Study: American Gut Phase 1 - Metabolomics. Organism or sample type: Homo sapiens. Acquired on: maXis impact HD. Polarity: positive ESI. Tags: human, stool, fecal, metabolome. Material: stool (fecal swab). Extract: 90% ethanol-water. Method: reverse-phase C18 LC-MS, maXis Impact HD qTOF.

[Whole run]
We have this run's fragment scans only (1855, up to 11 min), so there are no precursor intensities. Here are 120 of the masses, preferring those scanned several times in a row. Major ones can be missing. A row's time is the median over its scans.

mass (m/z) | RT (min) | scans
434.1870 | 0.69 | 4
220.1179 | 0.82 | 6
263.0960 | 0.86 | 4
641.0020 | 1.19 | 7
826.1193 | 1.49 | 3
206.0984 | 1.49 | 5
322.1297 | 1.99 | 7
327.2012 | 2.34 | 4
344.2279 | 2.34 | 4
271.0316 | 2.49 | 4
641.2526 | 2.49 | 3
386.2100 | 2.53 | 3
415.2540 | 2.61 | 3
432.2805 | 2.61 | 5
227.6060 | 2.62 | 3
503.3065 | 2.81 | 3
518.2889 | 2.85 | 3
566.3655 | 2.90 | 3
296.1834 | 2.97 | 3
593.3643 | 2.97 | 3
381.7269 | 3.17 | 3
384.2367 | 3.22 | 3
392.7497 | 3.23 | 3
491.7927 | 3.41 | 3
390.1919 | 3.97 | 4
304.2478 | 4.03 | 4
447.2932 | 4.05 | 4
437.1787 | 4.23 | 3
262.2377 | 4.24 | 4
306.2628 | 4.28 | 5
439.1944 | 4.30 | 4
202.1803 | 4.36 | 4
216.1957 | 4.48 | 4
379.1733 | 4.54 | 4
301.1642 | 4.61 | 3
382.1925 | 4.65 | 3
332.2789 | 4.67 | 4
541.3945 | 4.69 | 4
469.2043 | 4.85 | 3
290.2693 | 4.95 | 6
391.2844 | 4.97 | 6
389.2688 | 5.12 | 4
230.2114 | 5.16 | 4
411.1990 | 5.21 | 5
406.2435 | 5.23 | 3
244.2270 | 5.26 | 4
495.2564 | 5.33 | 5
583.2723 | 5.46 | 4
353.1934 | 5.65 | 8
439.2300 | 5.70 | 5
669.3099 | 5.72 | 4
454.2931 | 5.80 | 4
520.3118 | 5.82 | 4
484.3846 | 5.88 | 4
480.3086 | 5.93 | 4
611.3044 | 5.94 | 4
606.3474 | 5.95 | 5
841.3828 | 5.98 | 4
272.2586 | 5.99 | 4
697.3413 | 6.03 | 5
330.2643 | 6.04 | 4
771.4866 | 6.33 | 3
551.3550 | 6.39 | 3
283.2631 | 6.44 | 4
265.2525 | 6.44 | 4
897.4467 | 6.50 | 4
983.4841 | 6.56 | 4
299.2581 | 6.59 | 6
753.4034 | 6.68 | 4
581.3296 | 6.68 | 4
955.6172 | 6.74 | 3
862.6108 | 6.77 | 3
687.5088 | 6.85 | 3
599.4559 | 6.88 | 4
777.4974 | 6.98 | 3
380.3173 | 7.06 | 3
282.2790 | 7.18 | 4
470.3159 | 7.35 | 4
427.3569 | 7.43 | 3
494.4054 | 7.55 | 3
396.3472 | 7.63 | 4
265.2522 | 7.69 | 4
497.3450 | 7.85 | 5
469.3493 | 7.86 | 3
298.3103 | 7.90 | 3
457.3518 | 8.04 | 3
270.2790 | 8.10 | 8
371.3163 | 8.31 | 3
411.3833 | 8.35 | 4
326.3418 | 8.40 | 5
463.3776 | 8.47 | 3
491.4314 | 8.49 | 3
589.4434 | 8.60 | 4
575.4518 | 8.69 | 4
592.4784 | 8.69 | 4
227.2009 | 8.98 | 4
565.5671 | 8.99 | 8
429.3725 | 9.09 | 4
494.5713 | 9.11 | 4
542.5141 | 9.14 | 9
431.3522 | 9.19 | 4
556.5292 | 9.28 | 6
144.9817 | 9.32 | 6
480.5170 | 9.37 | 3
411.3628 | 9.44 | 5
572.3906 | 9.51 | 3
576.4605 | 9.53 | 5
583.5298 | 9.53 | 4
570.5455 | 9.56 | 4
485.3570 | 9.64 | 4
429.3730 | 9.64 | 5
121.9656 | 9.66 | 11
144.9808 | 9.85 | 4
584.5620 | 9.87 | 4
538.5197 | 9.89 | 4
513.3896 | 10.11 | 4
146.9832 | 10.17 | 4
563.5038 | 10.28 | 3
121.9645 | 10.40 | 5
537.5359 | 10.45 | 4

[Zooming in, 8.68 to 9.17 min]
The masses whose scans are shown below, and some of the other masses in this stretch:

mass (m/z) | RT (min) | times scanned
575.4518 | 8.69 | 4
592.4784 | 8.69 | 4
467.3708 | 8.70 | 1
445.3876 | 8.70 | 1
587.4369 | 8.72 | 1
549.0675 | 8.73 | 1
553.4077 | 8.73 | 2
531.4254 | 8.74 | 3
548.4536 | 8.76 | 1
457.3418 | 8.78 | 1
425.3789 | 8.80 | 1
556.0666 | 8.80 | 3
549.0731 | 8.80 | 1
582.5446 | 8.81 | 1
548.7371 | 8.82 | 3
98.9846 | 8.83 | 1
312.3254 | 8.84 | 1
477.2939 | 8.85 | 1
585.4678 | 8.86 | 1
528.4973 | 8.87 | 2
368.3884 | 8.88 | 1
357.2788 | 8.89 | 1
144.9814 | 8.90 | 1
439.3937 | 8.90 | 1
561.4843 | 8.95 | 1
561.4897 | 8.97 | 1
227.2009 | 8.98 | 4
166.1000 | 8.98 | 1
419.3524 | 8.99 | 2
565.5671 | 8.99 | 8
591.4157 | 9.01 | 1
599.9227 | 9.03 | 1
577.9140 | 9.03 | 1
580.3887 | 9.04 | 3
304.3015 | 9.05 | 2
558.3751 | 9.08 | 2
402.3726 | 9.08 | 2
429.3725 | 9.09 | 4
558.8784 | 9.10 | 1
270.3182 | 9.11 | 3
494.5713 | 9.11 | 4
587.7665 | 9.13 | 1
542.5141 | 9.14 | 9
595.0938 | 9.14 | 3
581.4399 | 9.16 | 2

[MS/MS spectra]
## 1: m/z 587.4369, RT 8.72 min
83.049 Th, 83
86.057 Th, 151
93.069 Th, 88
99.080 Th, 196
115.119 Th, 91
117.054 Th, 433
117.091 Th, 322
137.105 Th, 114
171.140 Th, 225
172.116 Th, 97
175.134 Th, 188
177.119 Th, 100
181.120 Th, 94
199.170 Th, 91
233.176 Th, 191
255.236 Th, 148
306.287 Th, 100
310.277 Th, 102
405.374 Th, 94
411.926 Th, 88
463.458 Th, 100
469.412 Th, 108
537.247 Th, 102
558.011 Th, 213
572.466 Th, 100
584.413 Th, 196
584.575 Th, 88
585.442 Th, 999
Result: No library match. No confident formula. By mass alone: 117.091 C6H13O2+, 117.054 C5H9O3+, 83.049 C5H7O+.

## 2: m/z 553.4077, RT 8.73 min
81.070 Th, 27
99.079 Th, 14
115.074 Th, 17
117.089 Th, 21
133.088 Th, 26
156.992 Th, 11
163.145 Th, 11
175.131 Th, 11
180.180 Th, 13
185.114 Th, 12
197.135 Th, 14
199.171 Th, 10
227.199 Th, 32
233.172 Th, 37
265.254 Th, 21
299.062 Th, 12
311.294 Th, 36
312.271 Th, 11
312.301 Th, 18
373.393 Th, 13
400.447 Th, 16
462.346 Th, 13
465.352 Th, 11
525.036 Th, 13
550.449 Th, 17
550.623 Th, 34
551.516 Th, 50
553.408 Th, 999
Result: Ion formula probably C30H58NaO7+. A better scan would help confirm this.

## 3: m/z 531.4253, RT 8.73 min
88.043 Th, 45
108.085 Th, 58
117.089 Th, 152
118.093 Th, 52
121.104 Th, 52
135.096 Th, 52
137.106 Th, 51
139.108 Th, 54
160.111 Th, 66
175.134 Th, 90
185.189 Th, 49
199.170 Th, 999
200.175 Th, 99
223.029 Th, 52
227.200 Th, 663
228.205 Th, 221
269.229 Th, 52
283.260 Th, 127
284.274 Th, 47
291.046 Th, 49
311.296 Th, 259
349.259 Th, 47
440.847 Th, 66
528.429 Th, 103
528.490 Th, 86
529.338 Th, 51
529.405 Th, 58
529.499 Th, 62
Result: Ion formula probably C30H59O7+. A better scan would help confirm this.

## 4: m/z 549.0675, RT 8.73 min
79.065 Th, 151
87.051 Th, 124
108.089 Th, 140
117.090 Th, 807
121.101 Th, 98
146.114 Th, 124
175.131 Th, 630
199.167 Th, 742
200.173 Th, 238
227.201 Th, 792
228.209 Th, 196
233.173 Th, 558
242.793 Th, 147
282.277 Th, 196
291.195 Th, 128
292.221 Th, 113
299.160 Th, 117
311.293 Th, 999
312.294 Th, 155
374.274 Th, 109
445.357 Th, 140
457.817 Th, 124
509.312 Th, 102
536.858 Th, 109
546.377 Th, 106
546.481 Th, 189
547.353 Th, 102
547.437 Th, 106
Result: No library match. No confident formula. By mass alone: 121.101 C9H13+.

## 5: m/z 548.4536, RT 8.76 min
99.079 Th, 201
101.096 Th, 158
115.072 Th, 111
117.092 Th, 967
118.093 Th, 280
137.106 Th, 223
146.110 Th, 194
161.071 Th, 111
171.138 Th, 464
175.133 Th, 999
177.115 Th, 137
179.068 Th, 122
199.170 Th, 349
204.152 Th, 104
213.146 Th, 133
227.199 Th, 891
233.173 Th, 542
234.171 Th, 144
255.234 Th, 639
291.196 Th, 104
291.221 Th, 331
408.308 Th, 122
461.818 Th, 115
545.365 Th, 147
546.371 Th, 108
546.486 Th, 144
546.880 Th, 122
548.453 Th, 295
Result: Composition C30H62NO7+; not identified further. A better scan would help confirm this.

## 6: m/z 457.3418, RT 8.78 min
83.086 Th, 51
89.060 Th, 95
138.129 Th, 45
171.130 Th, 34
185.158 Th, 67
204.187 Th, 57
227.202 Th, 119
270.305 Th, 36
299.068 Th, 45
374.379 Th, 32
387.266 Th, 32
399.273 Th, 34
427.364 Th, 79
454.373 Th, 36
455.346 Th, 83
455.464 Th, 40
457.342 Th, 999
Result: Ion formula probably C28H45N2O3+. A better scan would help confirm this.

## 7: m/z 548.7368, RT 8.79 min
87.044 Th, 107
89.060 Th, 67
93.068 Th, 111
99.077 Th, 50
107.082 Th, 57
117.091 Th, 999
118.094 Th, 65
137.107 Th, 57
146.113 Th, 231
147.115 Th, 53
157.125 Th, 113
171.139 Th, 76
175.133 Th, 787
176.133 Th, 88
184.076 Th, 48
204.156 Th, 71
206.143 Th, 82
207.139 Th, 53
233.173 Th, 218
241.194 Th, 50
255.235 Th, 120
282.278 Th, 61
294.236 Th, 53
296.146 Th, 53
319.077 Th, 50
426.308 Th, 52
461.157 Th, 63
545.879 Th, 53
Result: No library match. No confident formula. By mass alone: 137.107 C8H13N2+, 117.091 C6H13O2+, 107.082 C3H11N2O2+, 89.060 C4H9O2+, 87.044 C4H7O2+.

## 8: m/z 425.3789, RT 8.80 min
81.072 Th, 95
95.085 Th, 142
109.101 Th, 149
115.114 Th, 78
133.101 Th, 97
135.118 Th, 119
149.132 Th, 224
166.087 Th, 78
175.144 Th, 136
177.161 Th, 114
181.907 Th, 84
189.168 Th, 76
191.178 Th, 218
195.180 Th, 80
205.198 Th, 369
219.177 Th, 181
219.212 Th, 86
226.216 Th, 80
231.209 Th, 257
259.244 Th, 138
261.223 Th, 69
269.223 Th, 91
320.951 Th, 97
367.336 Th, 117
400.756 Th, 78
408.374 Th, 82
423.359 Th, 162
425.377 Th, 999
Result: Composition C30H49O+; not identified further. A better scan would help confirm this.

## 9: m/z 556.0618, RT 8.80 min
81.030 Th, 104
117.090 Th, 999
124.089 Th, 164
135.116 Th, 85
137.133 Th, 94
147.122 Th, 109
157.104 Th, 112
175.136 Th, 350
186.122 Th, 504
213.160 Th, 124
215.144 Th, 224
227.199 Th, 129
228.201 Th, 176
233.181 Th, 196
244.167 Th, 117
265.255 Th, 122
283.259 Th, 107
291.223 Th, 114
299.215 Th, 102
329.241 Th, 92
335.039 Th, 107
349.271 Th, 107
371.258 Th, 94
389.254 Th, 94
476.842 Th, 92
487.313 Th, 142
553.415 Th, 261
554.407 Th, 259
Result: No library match. No confident formula. By mass alone: 137.133 C10H17+.

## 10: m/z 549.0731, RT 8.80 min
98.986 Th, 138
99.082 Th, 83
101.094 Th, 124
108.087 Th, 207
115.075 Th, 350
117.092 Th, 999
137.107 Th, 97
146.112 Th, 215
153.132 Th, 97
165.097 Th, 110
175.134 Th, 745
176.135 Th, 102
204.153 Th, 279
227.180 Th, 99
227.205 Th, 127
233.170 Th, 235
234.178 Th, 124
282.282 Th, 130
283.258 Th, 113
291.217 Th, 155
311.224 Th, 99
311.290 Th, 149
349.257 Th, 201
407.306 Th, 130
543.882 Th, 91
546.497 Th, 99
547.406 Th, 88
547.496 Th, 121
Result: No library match. No confident formula. By mass alone: 137.107 C8H13N2+, 115.075 C6H11O2+.

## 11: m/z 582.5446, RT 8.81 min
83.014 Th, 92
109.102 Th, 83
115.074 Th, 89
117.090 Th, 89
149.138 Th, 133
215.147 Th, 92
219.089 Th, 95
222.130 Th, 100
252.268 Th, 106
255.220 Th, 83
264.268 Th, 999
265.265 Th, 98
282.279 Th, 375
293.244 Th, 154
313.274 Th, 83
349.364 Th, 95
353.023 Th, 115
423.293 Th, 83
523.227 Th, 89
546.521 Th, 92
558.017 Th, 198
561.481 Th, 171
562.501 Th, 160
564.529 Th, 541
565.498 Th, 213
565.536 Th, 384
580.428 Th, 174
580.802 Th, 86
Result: Likely the lipid Cer 36:1;O3 (C36H71NO4, [M+H]+).

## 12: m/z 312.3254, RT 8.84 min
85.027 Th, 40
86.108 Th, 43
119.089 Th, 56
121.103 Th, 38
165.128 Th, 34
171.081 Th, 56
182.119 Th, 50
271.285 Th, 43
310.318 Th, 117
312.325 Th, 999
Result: Ion formula probably C20H42NO+. A better scan would help confirm this.

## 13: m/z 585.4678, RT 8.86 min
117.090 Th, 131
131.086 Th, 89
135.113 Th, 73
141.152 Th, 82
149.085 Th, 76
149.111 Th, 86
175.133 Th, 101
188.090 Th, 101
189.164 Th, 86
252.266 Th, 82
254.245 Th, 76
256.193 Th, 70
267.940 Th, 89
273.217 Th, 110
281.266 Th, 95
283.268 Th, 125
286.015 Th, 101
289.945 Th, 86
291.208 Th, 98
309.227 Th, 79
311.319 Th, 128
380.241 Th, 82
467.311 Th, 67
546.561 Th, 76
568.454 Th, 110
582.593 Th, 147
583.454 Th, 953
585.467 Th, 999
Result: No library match. No confident formula. By mass alone: 131.086 C10H11+.

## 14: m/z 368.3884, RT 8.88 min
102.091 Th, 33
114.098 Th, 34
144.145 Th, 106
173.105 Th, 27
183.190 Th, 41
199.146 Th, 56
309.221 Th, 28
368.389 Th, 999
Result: Ion formula probably C24H50NO+. A better scan would help confirm this.

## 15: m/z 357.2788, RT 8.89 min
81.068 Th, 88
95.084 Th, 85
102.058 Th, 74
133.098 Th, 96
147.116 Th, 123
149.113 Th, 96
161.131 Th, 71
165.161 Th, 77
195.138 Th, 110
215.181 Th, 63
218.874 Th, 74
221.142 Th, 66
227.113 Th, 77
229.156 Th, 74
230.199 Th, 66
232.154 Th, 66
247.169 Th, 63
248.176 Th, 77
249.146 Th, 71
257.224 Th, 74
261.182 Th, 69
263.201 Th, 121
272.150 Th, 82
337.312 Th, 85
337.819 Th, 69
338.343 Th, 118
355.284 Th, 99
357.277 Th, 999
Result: Composition C24H37O2+; not identified further.

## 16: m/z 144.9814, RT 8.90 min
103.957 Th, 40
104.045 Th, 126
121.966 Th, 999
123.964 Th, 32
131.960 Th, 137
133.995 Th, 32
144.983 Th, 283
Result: Reads as inorganic or metal-containing ion. A better scan would help confirm this.

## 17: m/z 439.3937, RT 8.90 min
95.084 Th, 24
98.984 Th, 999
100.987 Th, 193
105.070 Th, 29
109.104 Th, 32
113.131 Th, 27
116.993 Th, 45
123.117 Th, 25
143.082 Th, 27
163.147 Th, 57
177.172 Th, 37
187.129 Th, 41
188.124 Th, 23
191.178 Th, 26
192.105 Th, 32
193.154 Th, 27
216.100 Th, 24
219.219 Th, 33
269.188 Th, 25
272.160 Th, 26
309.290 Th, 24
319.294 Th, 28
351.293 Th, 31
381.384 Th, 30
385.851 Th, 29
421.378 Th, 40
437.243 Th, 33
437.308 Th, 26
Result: Ion formula probably C31H51O+. A better scan would help confirm this. Some main peaks are unassigned, so the spectrum may be mixed.

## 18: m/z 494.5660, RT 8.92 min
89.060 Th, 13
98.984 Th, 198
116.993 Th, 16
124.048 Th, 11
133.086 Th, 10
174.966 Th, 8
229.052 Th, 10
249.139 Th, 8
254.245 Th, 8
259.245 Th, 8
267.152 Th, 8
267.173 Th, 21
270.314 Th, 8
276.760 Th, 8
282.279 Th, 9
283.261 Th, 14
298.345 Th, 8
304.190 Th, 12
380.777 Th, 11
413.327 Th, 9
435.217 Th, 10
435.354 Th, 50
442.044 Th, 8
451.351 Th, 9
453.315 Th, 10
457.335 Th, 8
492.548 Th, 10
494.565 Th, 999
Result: Ion formula probably C34H72N+.

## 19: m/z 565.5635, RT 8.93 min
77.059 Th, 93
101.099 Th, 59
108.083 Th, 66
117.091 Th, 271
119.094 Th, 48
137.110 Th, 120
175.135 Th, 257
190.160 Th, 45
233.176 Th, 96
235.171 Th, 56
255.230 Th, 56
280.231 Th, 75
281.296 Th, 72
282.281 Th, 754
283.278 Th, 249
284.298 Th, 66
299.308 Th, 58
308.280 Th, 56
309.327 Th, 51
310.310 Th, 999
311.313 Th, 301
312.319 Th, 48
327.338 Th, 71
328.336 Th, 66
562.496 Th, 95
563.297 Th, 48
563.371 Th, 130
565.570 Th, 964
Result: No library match. No confident formula. By mass alone: 117.091 C6H13O2+, 77.059 C3H9O2+.

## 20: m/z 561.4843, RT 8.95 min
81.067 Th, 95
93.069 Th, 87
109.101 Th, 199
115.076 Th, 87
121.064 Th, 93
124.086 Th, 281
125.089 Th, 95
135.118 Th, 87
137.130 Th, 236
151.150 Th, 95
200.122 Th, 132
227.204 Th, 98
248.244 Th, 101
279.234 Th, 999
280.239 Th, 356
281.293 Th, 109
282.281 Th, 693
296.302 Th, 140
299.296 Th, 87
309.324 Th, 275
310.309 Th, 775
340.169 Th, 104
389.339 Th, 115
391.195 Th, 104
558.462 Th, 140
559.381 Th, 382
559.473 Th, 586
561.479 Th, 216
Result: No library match. No confident formula. By mass alone: 124.086 C6H10N3+, 109.101 C8H13+.

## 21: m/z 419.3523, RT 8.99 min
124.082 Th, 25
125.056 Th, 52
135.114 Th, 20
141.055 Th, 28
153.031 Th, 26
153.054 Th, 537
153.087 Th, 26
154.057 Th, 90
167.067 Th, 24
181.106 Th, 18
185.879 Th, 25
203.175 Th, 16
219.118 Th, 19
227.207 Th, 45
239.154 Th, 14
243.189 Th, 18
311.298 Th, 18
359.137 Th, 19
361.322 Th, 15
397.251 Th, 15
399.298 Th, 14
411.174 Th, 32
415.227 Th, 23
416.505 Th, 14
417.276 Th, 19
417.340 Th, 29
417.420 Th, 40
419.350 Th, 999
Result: Ion C27H47O3+, likely [M+H]+ of C27H46O3; structure open. A better scan would help confirm this.
Peak formulas, by exact mass:
- 419.350 = C27H47O3+ (precursor)
- 153.054 = C8H9O3+

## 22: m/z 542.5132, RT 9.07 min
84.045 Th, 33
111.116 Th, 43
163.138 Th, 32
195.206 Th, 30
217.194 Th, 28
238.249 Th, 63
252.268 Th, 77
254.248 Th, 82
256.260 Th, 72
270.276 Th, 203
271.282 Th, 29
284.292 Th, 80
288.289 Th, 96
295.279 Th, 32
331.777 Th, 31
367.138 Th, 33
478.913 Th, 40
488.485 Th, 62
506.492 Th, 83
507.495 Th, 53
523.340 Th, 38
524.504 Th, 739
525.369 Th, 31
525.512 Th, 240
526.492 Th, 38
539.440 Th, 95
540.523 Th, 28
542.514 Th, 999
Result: Ion C33H68NO4+, likely [M+H]+ of C33H67NO4; structure open. A better scan would help confirm this.
Peak formulas, by exact mass:
- 542.514 = C33H68NO4+ (precursor)
- 524.504 = C33H66NO3+ loss of H2O
- 506.492 = C33H64NO2+ loss of 2 H2O
- 288.289 = C17H38NO2+
- 254.248 = C16H32NO+
- 252.268 = C17H34N+
- 111.116 = C8H15+

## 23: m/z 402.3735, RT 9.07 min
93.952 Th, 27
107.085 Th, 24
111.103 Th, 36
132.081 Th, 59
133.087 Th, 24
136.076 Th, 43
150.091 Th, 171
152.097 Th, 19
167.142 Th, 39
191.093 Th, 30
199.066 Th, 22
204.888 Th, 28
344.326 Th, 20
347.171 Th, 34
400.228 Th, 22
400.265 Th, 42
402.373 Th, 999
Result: Ion formula probably C27H48NO+.
Peak formulas, by exact mass:
- 402.373 = C27H48NO+ (precursor)
- 167.142 = C11H19O+
- 150.091 = C9H12NO+
- 136.076 = C8H10NO+
- 132.081 = C9H10N+
- 107.085 = C8H11+

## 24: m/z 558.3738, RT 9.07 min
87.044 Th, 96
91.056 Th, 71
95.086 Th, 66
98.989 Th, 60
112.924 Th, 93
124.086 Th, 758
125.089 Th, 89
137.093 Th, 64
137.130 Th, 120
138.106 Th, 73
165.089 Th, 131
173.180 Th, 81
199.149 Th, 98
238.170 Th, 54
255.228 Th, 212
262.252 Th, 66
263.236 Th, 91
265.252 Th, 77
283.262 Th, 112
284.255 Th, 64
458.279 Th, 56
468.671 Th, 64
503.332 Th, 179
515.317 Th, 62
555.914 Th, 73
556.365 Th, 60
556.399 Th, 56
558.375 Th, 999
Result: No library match. No confident formula. By mass alone: 95.086 C7H11+, 87.044 C4H7O2+.

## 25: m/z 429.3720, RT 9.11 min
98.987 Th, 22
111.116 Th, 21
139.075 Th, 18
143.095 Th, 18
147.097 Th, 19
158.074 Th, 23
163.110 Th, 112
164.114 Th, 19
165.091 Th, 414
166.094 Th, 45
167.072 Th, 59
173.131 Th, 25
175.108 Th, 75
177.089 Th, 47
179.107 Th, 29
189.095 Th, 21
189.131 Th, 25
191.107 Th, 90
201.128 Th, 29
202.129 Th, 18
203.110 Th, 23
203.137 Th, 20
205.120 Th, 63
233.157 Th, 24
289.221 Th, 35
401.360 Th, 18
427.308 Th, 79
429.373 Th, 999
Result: Ion formula probably C29H49O2+.
Peak formulas, by exact mass:
- 429.373 = C29H49O2+ (precursor)
- 201.128 = C14H17O+
- 191.107 = C12H15O2+
- 179.107 = C11H15O2+
- 165.091 = C10H13O2+
- 139.075 = C8H11O2+
- 111.116 = C8H15+

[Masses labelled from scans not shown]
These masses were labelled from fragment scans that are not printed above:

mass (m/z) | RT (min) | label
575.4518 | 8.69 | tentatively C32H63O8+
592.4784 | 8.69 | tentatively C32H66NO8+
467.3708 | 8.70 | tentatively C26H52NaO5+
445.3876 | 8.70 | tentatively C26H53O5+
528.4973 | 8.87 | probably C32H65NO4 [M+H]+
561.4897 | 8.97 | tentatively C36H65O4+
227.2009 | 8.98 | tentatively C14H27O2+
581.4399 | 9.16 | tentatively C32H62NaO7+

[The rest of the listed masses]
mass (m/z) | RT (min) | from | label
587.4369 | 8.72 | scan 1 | not assigned
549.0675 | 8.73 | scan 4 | not assigned
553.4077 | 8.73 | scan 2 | tentatively C30H58NaO7+
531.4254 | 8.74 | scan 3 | tentatively C30H59O7+
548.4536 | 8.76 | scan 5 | probably C30H62NO7+
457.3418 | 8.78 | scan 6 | tentatively C28H45N2O3+
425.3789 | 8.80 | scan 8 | probably C30H49O+
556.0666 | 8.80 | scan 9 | not assigned
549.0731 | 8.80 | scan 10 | not assigned
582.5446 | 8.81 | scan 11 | likely Cer 36:1;O3, C36H71NO4 [M+H]+
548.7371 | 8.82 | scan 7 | not assigned
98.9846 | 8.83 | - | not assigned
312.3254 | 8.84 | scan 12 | tentatively C20H42NO+
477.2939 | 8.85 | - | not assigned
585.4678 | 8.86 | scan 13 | not assigned
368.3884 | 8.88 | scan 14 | tentatively C24H50NO+
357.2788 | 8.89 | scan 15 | probably C24H37O2+
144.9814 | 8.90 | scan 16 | probably an inorganic or metal-containing ion
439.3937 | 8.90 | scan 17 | tentatively C31H51O+ (the spectrum may be mixed)
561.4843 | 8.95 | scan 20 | not assigned
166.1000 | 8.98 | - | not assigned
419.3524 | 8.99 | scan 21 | probably C27H46O3 [M+H]+
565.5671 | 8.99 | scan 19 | not assigned
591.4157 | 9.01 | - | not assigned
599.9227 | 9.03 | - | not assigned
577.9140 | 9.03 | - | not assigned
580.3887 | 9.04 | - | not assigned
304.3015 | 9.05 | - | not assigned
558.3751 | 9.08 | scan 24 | not assigned
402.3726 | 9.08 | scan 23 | tentatively C27H48NO+
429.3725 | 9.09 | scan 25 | tentatively C29H49O2+
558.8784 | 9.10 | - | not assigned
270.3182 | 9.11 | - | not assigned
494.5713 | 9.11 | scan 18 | tentatively C34H72N+
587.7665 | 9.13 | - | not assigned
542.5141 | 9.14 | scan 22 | probably C33H67NO4 [M+H]+
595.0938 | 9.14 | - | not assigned